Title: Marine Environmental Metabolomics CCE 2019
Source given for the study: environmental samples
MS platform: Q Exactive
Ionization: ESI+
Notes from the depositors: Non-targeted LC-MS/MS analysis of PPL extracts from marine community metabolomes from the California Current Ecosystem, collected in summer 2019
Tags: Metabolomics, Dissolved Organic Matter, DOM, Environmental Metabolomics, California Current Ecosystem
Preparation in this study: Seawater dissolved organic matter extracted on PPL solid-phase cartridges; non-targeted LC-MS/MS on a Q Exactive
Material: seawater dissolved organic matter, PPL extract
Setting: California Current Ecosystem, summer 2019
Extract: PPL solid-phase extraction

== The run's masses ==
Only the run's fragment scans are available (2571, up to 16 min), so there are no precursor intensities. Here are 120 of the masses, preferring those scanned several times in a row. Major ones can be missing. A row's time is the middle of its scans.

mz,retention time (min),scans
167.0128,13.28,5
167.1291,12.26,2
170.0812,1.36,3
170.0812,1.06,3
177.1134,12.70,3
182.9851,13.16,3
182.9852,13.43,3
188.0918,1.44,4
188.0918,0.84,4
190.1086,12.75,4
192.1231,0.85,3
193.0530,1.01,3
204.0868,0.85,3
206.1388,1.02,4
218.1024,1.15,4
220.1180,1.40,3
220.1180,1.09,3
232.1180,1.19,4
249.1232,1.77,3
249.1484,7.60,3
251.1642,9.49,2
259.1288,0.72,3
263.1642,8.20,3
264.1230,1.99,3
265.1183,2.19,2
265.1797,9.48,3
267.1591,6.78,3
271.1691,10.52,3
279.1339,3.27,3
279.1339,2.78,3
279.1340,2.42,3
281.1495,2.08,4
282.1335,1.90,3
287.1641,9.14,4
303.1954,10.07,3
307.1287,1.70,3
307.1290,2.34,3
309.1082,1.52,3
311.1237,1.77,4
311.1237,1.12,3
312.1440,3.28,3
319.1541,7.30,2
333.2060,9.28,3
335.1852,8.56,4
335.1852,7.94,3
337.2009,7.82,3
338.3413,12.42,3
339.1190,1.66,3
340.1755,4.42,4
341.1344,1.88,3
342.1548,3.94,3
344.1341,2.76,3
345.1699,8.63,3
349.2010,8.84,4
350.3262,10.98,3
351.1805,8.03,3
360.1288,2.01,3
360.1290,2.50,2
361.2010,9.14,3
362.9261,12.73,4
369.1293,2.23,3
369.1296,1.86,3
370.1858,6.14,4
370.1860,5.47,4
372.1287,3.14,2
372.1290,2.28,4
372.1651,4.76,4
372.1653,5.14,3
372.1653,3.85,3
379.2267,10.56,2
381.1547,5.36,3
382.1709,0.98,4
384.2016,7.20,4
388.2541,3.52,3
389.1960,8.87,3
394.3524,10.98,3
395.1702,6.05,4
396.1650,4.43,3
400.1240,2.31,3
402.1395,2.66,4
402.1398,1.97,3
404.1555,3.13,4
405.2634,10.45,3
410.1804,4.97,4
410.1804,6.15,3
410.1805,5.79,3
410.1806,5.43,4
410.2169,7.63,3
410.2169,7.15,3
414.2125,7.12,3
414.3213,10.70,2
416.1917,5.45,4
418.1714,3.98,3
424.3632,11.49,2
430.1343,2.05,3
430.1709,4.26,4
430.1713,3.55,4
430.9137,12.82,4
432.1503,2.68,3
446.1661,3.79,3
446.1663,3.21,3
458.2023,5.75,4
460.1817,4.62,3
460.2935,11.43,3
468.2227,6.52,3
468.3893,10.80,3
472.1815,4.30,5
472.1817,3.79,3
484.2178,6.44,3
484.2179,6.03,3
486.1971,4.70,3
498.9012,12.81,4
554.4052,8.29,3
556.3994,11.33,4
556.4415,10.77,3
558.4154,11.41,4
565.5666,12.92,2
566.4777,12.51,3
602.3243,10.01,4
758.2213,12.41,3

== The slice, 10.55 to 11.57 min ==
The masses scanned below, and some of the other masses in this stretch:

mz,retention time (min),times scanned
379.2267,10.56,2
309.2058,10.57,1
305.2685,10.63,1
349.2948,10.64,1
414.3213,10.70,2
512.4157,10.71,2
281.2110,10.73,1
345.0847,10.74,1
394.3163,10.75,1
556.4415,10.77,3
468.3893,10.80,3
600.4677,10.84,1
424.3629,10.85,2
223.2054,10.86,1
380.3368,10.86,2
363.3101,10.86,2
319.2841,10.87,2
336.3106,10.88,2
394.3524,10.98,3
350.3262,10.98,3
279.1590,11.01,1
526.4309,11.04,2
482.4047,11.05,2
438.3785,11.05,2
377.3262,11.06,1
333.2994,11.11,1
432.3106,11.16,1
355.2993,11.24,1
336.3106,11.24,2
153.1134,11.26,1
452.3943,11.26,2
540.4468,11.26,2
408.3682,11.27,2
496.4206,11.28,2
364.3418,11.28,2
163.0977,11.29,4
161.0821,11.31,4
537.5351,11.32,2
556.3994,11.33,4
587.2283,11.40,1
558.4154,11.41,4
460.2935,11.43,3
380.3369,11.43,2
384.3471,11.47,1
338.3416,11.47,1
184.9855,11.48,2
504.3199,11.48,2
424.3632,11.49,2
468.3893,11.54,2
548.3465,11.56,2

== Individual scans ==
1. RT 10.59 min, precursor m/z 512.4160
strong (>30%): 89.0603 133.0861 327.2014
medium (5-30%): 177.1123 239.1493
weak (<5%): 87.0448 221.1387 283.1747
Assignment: Likely formula C26H54O8 ([M+NH4]+, ion C26H58NO8+).
Peaks:
  89.0603 C4H9O2+
  177.1123 C8H17O4+
  239.1493 C10H23O6+
  327.2014 C14H31O8+

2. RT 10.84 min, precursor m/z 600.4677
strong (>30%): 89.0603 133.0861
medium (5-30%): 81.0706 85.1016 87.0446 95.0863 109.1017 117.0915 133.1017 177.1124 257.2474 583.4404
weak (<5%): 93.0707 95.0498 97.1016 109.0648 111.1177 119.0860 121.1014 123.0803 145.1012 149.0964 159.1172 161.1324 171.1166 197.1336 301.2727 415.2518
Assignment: Formula C30H62O10, ion [M+NH4]+. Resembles Polidocanol (CCCCCCCCCCCCOCCOCCOCCOCCOCCOCCOCCOCCOCCO) but not peak for peak; possibly an isomer. Chain, branch and double-bond positions are not determined.
Peaks:
  85.1016 C6H13+
  89.0603 C4H9O2+
  117.0915 C6H13O2+
  177.1124 C8H17O4+
  257.2474 C16H33O2+

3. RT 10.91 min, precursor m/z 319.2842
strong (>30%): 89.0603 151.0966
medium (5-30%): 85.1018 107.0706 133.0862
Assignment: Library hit: Triethylene Glycol Monododecyl Ether; C18H38O4; [M+H]+; CCCCCCCCCCCCOCCOCCOCCO. The spectrum does not place double bonds or branches.
Peaks:
  85.1018 C6H13+
  107.0706 C4H11O3+
  151.0966 C6H15O4+

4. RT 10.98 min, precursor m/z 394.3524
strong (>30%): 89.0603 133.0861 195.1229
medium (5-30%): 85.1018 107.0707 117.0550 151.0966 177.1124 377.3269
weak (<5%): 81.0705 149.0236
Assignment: Likely formula C21H44O5 ([M+NH4]+, ion C21H48NO5+). Class: Organooxygen compounds.
Peaks:
  81.0705 C6H9+
  85.1018 C6H13+
  107.0707 C4H11O3+
  117.0550 C5H9O3+
  151.0966 C6H15O4+
  195.1229 C8H19O5+
  377.3269 C21H45O5+
Chance of each structure for C21H44O5 [M+NH4]+:
  0.13 2-[2-[2-(2-tridecoxyethoxy)ethoxy]ethoxy]ethanol, CCCCCCCCCCCCCOCCOCCOCCOCCO
  0.06 2-[2-[2-(2-tridecan-7-yloxyethoxy)ethoxy]ethoxy]ethanol, CCCCCCC(CCCCCC)OCCOCCOCCOCCO
  0.04 CCCCCCCCCCCC(C)OCCOCCOCCOCCO (in silico)
  0.77 something else

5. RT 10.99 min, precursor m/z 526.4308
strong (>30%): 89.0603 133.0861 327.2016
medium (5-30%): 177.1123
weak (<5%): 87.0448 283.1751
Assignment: Likely formula C27H56O8 ([M+NH4]+, ion C27H60NO8+). Class: Organooxygen compounds.
Peaks:
  327.2016 C14H31O8+
Chance of each structure for C27H56O8 [M+NH4]+:
  0.19 CCCCCCCCCCCCCOCCOCCOCCOCCOCCOCCOCCO
  0.10 CCCCCCCCCCCC(C)OCCOCCOCCOCCOCCOCCOCCO (in silico)
  0.71 something else

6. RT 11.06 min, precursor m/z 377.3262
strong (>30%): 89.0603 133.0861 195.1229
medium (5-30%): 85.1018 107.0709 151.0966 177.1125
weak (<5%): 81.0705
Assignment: Comes out with scan 4, and together they fit one molecule, C21H44O5, as [M+NH4]+ there and [M+H]+ here. [M+H]+ of C21H44O5; a weak lead is 2-[2-[2-(2-tridecoxyethoxy)ethoxy]ethoxy]ethanol, CCCCCCCCCCCCCOCCOCCOCCOCCO or something close to it. Class: Organooxygen compounds.
Peaks:
  85.1018 C6H13+
  107.0709 C4H11O3+
  151.0966 C6H15O4+
  195.1229 C8H19O5+

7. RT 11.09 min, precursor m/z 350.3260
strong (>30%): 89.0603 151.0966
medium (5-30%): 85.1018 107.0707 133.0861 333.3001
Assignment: Likely formula C19H40O4 ([M+NH4]+, ion C19H44NO4+). Class: Organooxygen compounds.
Peaks:
  85.1018 C6H13+
  107.0707 C4H11O3+
  151.0966 C6H15O4+
  333.3001 C19H41O4+
Chance of each structure for C19H40O4 [M+NH4]+:
  0.54 2-[2-(2-tridecoxyethoxy)ethoxy]ethanol, CCCCCCCCCCCCCOCCOCCOCCO
  0.07 2-[2-[2-(11-methyldodecoxy)ethoxy]ethoxy]ethanol, CC(C)CCCCCCCCCCOCCOCCOCCO
  0.39 something else

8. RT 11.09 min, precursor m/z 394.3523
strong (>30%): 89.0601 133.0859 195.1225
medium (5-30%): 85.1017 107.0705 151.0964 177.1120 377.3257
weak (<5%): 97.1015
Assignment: Elutes with scan 6, and together they fit one molecule, C21H44O5, as [M+H]+ there and [M+NH4]+ here. So this ion is probably C21H48NO5+.
Peaks:
  85.1017 C6H13+
  107.0705 C4H11O3+
  151.0964 C6H15O4+
  195.1225 C8H19O5+
Chance of each structure for C21H44O5 [M+NH4]+:
  0.13 2-[2-[2-(2-tridecoxyethoxy)ethoxy]ethoxy]ethanol, CCCCCCCCCCCCCOCCOCCOCCOCCO
  0.06 2-[2-[2-(2-tridecan-7-yloxyethoxy)ethoxy]ethoxy]ethanol, CCCCCCC(CCCCCC)OCCOCCOCCOCCO
  0.04 CCCCCCCCCCCC(C)OCCOCCOCCOCCO (in silico)
  0.77 something else

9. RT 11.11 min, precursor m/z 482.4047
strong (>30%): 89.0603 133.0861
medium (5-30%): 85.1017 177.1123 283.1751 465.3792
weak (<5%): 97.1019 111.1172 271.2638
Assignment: Likely formula C25H52O7 ([M+NH4]+, ion C25H56NO7+). Class: Organooxygen compounds.
Peaks:
  85.1017 C6H13+
  283.1751 C12H27O7+
  465.3792 C25H53O7+

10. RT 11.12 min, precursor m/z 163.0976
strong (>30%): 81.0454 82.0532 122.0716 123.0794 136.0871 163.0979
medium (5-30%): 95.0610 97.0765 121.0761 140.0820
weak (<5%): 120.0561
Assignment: The ion is C8H11N4+.
Peaks:
  81.0454 C4H5N2+
  95.0610 C5H7N2+
  97.0765 C5H9N2+
  121.0761 C7H9N2+
  122.0716 C6H8N3+
  123.0794 C6H9N3+•
  136.0871 C7H10N3+
  163.0979 precursor

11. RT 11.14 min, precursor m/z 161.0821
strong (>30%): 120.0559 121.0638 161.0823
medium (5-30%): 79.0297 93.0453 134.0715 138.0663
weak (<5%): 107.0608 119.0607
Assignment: The ion is C8H9N4+.
Peaks:
  79.0297 C4H3N2+
  93.0453 C5H5N2+
  107.0608 C6H7N2+
  120.0559 C6H6N3+
  121.0638 C6H7N3+•
  134.0715 C7H8N3+
  161.0823 precursor

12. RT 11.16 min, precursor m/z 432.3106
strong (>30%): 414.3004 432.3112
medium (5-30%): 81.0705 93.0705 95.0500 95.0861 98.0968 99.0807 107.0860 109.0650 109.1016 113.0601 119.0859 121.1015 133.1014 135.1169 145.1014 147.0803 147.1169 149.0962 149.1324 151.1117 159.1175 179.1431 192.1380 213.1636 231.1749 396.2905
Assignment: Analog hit: 5-[2-(furan-3-yl)-2-hydroxyethyl]-1,5,6,8a-tetramethyl-decahydronaphthalene-1,2-diol | CC1CCC2(C)C(CCC(O)C2(C)O)C1(C)CC(O)c1ccoc1 | [M+H-H2O]+ | delta +113.0841 | +C6H11NO. (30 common, 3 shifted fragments) That gives C26H42NO4+. The scaffold is a hypothesis.
Peaks:
  81.0705 C6H9+
  93.0705 C7H9+
  95.0500 C6H7O+
  95.0861 C7H11+
  107.0860 C8H11+
  109.0650 C7H9O+
  109.1016 C8H13+
  119.0859 C9H11+
  121.1015 C9H13+
  135.1169 C10H15+
  147.0803 C10H11O+
  147.1169 C11H15+
  149.0962 C10H13O+
  149.1324 C11H17+
  159.1175 C12H15+
  396.2905 C26H38NO2+
  414.3004 C26H40NO3+
  432.3112 precursor

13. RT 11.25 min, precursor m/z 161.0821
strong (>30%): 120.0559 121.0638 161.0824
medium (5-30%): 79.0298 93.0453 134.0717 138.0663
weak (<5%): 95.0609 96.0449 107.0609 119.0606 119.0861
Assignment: The ion is C8H9N4+.
Peaks:
  79.0298 C4H3N2+
  93.0453 C5H5N2+
  107.0609 C6H7N2+
  119.0606 C7H7N2+
  120.0559 C6H6N3+
  121.0638 C6H7N3+•
  134.0717 C7H8N3+
  161.0824 precursor

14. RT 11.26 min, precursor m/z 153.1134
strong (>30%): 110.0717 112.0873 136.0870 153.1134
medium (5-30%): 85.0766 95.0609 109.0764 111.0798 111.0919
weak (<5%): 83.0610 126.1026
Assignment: The ion is C7H13N4+.
Peaks:
  85.0766 C4H9N2+
  95.0609 C5H7N2+
  109.0764 C6H9N2+
  110.0717 C5H8N3+
  111.0919 C6H11N2+
  112.0873 C5H10N3+
  126.1026 C6H12N3+
  136.0870 C7H10N3+
  153.1134 precursor

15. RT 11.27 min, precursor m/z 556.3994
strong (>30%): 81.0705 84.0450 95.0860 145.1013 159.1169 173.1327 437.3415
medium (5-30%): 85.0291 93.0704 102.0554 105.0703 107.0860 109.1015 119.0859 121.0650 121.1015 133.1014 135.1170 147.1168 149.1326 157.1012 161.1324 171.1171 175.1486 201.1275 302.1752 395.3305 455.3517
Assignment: The ion is C34H54NO5+.
Peaks:
  81.0705 C6H9+
  84.0450 C4H6NO+
  85.0291 C4H5O2+
  93.0704 C7H9+
  95.0860 C7H11+
  102.0554 C4H8NO2+
  105.0703 C8H9+
  107.0860 C8H11+
  109.1015 C8H13+
  119.0859 C9H11+
  121.0650 C8H9O+
  121.1015 C9H13+
  135.1170 C10H15+
  147.1168 C11H15+
  149.1326 C11H17+
  159.1169 C12H15+
  161.1324 C12H17+
  171.1171 C13H15+
  173.1327 C13H17+
  175.1486 C13H19+
  201.1275 C14H17O+
  302.1752 C18H24NO3+
  395.3305 C28H43O+
  437.3415 C30H45O2+
  455.3517 C30H47O3+

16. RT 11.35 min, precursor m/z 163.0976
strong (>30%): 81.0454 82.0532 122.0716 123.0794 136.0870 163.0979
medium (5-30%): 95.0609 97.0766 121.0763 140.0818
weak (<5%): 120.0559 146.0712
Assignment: The ion is C8H11N4+.
Peaks:
  81.0454 C4H5N2+
  95.0609 C5H7N2+
  97.0766 C5H9N2+
  121.0763 C7H9N2+
  122.0716 C6H8N3+
  123.0794 C6H9N3+•
  136.0870 C7H10N3+
  163.0979 precursor

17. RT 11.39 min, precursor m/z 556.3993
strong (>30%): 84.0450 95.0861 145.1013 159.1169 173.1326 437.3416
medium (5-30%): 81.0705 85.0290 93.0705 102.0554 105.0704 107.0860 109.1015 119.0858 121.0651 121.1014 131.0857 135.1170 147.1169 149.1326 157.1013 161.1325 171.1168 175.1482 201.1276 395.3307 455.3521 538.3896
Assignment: The ion is C34H54NO5+.
Peaks:
  81.0705 C6H9+
  84.0450 C4H6NO+
  85.0290 C4H5O2+
  93.0705 C7H9+
  95.0861 C7H11+
  102.0554 C4H8NO2+
  105.0704 C8H9+
  107.0860 C8H11+
  109.1015 C8H13+
  119.0858 C9H11+
  121.0651 C8H9O+
  121.1014 C9H13+
  131.0857 C10H11+
  135.1170 C10H15+
  147.1169 C11H15+
  149.1326 C11H17+
  159.1169 C12H15+
  161.1325 C12H17+
  171.1168 C13H15+
  173.1326 C13H17+
  175.1482 C13H19+
  201.1276 C14H17O+
  395.3307 C28H43O+
  437.3416 C30H45O2+
  455.3521 C30H47O3+
  538.3896 C34H52NO4+

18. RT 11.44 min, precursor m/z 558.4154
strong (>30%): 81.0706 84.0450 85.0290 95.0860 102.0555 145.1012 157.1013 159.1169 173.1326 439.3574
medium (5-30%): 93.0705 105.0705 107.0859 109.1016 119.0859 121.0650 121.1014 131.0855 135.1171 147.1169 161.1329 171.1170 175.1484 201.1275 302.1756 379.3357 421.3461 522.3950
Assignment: The ion is C34H56NO5+.
Peaks:
  81.0706 C6H9+
  84.0450 C4H6NO+
  85.0290 C4H5O2+
  93.0705 C7H9+
  95.0860 C7H11+
  102.0555 C4H8NO2+
  105.0705 C8H9+
  107.0859 C8H11+
  109.1016 C8H13+
  119.0859 C9H11+
  121.0650 C8H9O+
  121.1014 C9H13+
  131.0855 C10H11+
  135.1171 C10H15+
  147.1169 C11H15+
  159.1169 C12H15+
  161.1329 C12H17+
  171.1170 C13H15+
  173.1326 C13H17+
  175.1484 C13H19+
  201.1275 C14H17O+
  302.1756 C18H24NO3+
  379.3357 C28H43+
  421.3461 C30H45O+
  439.3574 C30H47O2+
  522.3950 C34H52NO3+

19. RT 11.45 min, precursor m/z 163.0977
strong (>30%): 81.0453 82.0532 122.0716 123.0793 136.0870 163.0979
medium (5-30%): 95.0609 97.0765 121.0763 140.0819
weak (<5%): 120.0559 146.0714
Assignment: The ion is C8H11N4+.
Peaks:
  81.0453 C4H5N2+
  95.0609 C5H7N2+
  97.0765 C5H9N2+
  121.0763 C7H9N2+
  122.0716 C6H8N3+
  123.0793 C6H9N3+•
  136.0870 C7H10N3+
  163.0979 precursor

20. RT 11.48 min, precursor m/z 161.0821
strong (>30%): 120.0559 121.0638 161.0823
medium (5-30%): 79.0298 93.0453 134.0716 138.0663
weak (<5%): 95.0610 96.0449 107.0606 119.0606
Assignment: The ion is C8H9N4+.
Peaks:
  79.0298 C4H3N2+
  93.0453 C5H5N2+
  107.0606 C6H7N2+
  119.0606 C7H7N2+
  120.0559 C6H6N3+
  121.0638 C6H7N3+•
  134.0716 C7H8N3+
  161.0823 precursor

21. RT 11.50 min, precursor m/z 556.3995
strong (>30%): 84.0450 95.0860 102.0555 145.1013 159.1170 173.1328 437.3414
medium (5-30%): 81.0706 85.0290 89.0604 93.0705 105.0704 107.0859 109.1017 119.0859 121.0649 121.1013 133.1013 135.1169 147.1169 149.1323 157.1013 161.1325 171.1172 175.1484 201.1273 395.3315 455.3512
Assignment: The ion is C34H54NO5+.
Peaks:
  81.0706 C6H9+
  84.0450 C4H6NO+
  85.0290 C4H5O2+
  93.0705 C7H9+
  95.0860 C7H11+
  102.0555 C4H8NO2+
  105.0704 C8H9+
  107.0859 C8H11+
  109.1017 C8H13+
  119.0859 C9H11+
  121.0649 C8H9O+
  121.1013 C9H13+
  135.1169 C10H15+
  147.1169 C11H15+
  149.1323 C11H17+
  159.1170 C12H15+
  161.1325 C12H17+
  171.1172 C13H15+
  173.1328 C13H17+
  175.1484 C13H19+
  201.1273 C14H17O+
  395.3315 C28H43O+
  437.3414 C30H45O2+

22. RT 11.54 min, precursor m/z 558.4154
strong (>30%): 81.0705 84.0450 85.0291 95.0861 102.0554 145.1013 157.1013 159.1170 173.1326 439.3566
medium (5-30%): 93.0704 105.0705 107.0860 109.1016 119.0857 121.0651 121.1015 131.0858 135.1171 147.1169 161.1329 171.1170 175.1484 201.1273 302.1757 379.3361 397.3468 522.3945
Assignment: The ion is C34H56NO5+.
Peaks:
  81.0705 C6H9+
  84.0450 C4H6NO+
  85.0291 C4H5O2+
  93.0704 C7H9+
  95.0861 C7H11+
  102.0554 C4H8NO2+
  105.0705 C8H9+
  107.0860 C8H11+
  109.1016 C8H13+
  119.0857 C9H11+
  121.0651 C8H9O+
  121.1015 C9H13+
  131.0858 C10H11+
  135.1171 C10H15+
  147.1169 C11H15+
  159.1170 C12H15+
  161.1329 C12H17+
  171.1170 C13H15+
  173.1326 C13H17+
  175.1484 C13H19+
  201.1273 C14H17O+
  302.1757 C18H24NO3+
  379.3361 C28H43+
  397.3468 C28H45O+
  522.3945 C34H52NO3+

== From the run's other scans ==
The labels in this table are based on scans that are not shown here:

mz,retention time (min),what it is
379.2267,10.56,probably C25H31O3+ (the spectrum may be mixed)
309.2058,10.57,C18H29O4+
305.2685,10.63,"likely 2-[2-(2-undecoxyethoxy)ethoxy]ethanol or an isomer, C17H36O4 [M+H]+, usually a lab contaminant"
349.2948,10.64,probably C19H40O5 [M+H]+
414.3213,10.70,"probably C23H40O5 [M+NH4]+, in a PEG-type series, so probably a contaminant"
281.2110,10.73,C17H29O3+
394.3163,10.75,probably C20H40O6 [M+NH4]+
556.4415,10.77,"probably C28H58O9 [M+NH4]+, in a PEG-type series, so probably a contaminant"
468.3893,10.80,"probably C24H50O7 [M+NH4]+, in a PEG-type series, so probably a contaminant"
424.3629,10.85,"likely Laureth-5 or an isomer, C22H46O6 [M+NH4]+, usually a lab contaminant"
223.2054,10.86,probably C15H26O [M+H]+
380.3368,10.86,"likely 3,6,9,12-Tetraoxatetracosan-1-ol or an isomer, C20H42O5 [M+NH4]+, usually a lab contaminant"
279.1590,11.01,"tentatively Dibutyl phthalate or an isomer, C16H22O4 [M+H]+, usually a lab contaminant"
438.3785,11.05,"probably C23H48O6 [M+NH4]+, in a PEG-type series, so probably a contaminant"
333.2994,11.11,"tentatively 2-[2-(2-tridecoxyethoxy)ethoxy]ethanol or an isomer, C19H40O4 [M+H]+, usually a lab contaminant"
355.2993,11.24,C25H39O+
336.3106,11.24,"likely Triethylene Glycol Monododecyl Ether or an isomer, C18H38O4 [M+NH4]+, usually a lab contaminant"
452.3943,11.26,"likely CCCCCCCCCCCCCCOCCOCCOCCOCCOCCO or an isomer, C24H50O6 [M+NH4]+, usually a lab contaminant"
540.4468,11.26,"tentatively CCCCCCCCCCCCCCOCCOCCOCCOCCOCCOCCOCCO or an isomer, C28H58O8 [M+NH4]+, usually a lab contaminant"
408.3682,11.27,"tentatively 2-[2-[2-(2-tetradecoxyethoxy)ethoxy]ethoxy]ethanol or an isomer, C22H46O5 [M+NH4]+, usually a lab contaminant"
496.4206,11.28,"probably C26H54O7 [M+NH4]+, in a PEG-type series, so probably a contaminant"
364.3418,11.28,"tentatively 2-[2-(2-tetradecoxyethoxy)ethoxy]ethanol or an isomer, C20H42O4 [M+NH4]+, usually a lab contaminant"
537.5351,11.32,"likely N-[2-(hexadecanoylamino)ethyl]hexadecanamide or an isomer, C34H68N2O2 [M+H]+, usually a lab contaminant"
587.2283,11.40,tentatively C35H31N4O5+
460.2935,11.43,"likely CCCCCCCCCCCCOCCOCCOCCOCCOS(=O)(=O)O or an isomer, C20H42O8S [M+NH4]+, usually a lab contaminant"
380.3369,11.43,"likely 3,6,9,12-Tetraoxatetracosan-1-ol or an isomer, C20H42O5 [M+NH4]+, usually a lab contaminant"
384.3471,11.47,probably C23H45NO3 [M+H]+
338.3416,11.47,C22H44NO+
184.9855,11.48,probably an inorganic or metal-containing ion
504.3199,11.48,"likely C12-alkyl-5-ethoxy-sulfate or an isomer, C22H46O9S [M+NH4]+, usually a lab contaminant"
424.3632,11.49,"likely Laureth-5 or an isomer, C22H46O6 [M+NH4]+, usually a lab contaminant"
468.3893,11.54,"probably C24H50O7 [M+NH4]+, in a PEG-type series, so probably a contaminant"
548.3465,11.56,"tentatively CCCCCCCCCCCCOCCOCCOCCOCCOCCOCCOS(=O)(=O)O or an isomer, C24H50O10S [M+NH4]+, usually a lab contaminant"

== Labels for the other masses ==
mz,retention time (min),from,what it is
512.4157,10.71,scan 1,"probably C26H54O8 [M+NH4]+, in a PEG-type series, so probably a contaminant"
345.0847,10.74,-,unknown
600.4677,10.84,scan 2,"tentatively Polidocanol or an isomer, C30H62O10 [M+NH4]+, usually a lab contaminant"
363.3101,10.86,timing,"probably [M+H]+ of the molecule that gives 380.3368 (likely 3,6,9,12-Tetraoxatetracosan-1-ol or an isomer), usually a lab contaminant"
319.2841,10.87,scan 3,"putatively Triethylene Glycol Monododecyl Ether or an isomer, C18H38O4 [M+H]+, usually a lab contaminant"
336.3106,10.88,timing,"probably [M+NH4]+ of the molecule that gives 319.2841 (putatively Triethylene Glycol Monododecyl Ether or an isomer), usually a lab contaminant"
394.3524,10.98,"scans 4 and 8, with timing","probably [M+NH4]+ of the molecule that gives 377.3262 (C21H44O5), usually a lab contaminant"
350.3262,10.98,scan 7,"probably C19H40O4 [M+NH4]+, in a PEG-type series, so probably a contaminant"
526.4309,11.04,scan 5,"probably C27H56O8 [M+NH4]+, in a PEG-type series, so probably a contaminant"
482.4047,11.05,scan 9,"probably C25H52O7 [M+NH4]+, in a PEG-type series, so probably a contaminant"
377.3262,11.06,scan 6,"tentatively 2-[2-[2-(2-tridecoxyethoxy)ethoxy]ethoxy]ethanol or an isomer, C21H44O5 [M+H]+, usually a lab contaminant"
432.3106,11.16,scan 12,C26H42NO4+
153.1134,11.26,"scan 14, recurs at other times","C7H13N4+ (perhaps background, or a peak's tail)"
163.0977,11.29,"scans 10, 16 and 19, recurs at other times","C8H11N4+ (perhaps background, or a peak's tail)"
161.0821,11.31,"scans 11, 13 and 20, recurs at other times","C8H9N4+ (perhaps background, or a peak's tail)"
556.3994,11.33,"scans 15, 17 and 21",C34H54NO5+
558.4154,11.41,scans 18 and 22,C34H56NO5+

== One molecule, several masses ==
- At 10.86 min, 2 masses probably come from one molecule, likely 3,6,9,12-Tetraoxatetracosan-1-ol or an isomer (C20H42O5), usually a lab contaminant: 380.3368 [M+NH4]+ and 363.3101 [M+H]+.
- At 10.87 min, 2 masses probably come from one molecule, putatively Triethylene Glycol Monododecyl Ether or an isomer (C18H38O4), usually a lab contaminant: 319.2841 [M+H]+ and 336.3106 [M+NH4]+.
- At 11.06 min, 2 masses probably come from one molecule, tentatively 2-[2-[2-(2-tridecoxyethoxy)ethoxy]ethoxy]ethanol or an isomer (C21H44O5), usually a lab contaminant: 377.3262 [M+H]+ and 394.3524 [M+NH4]+.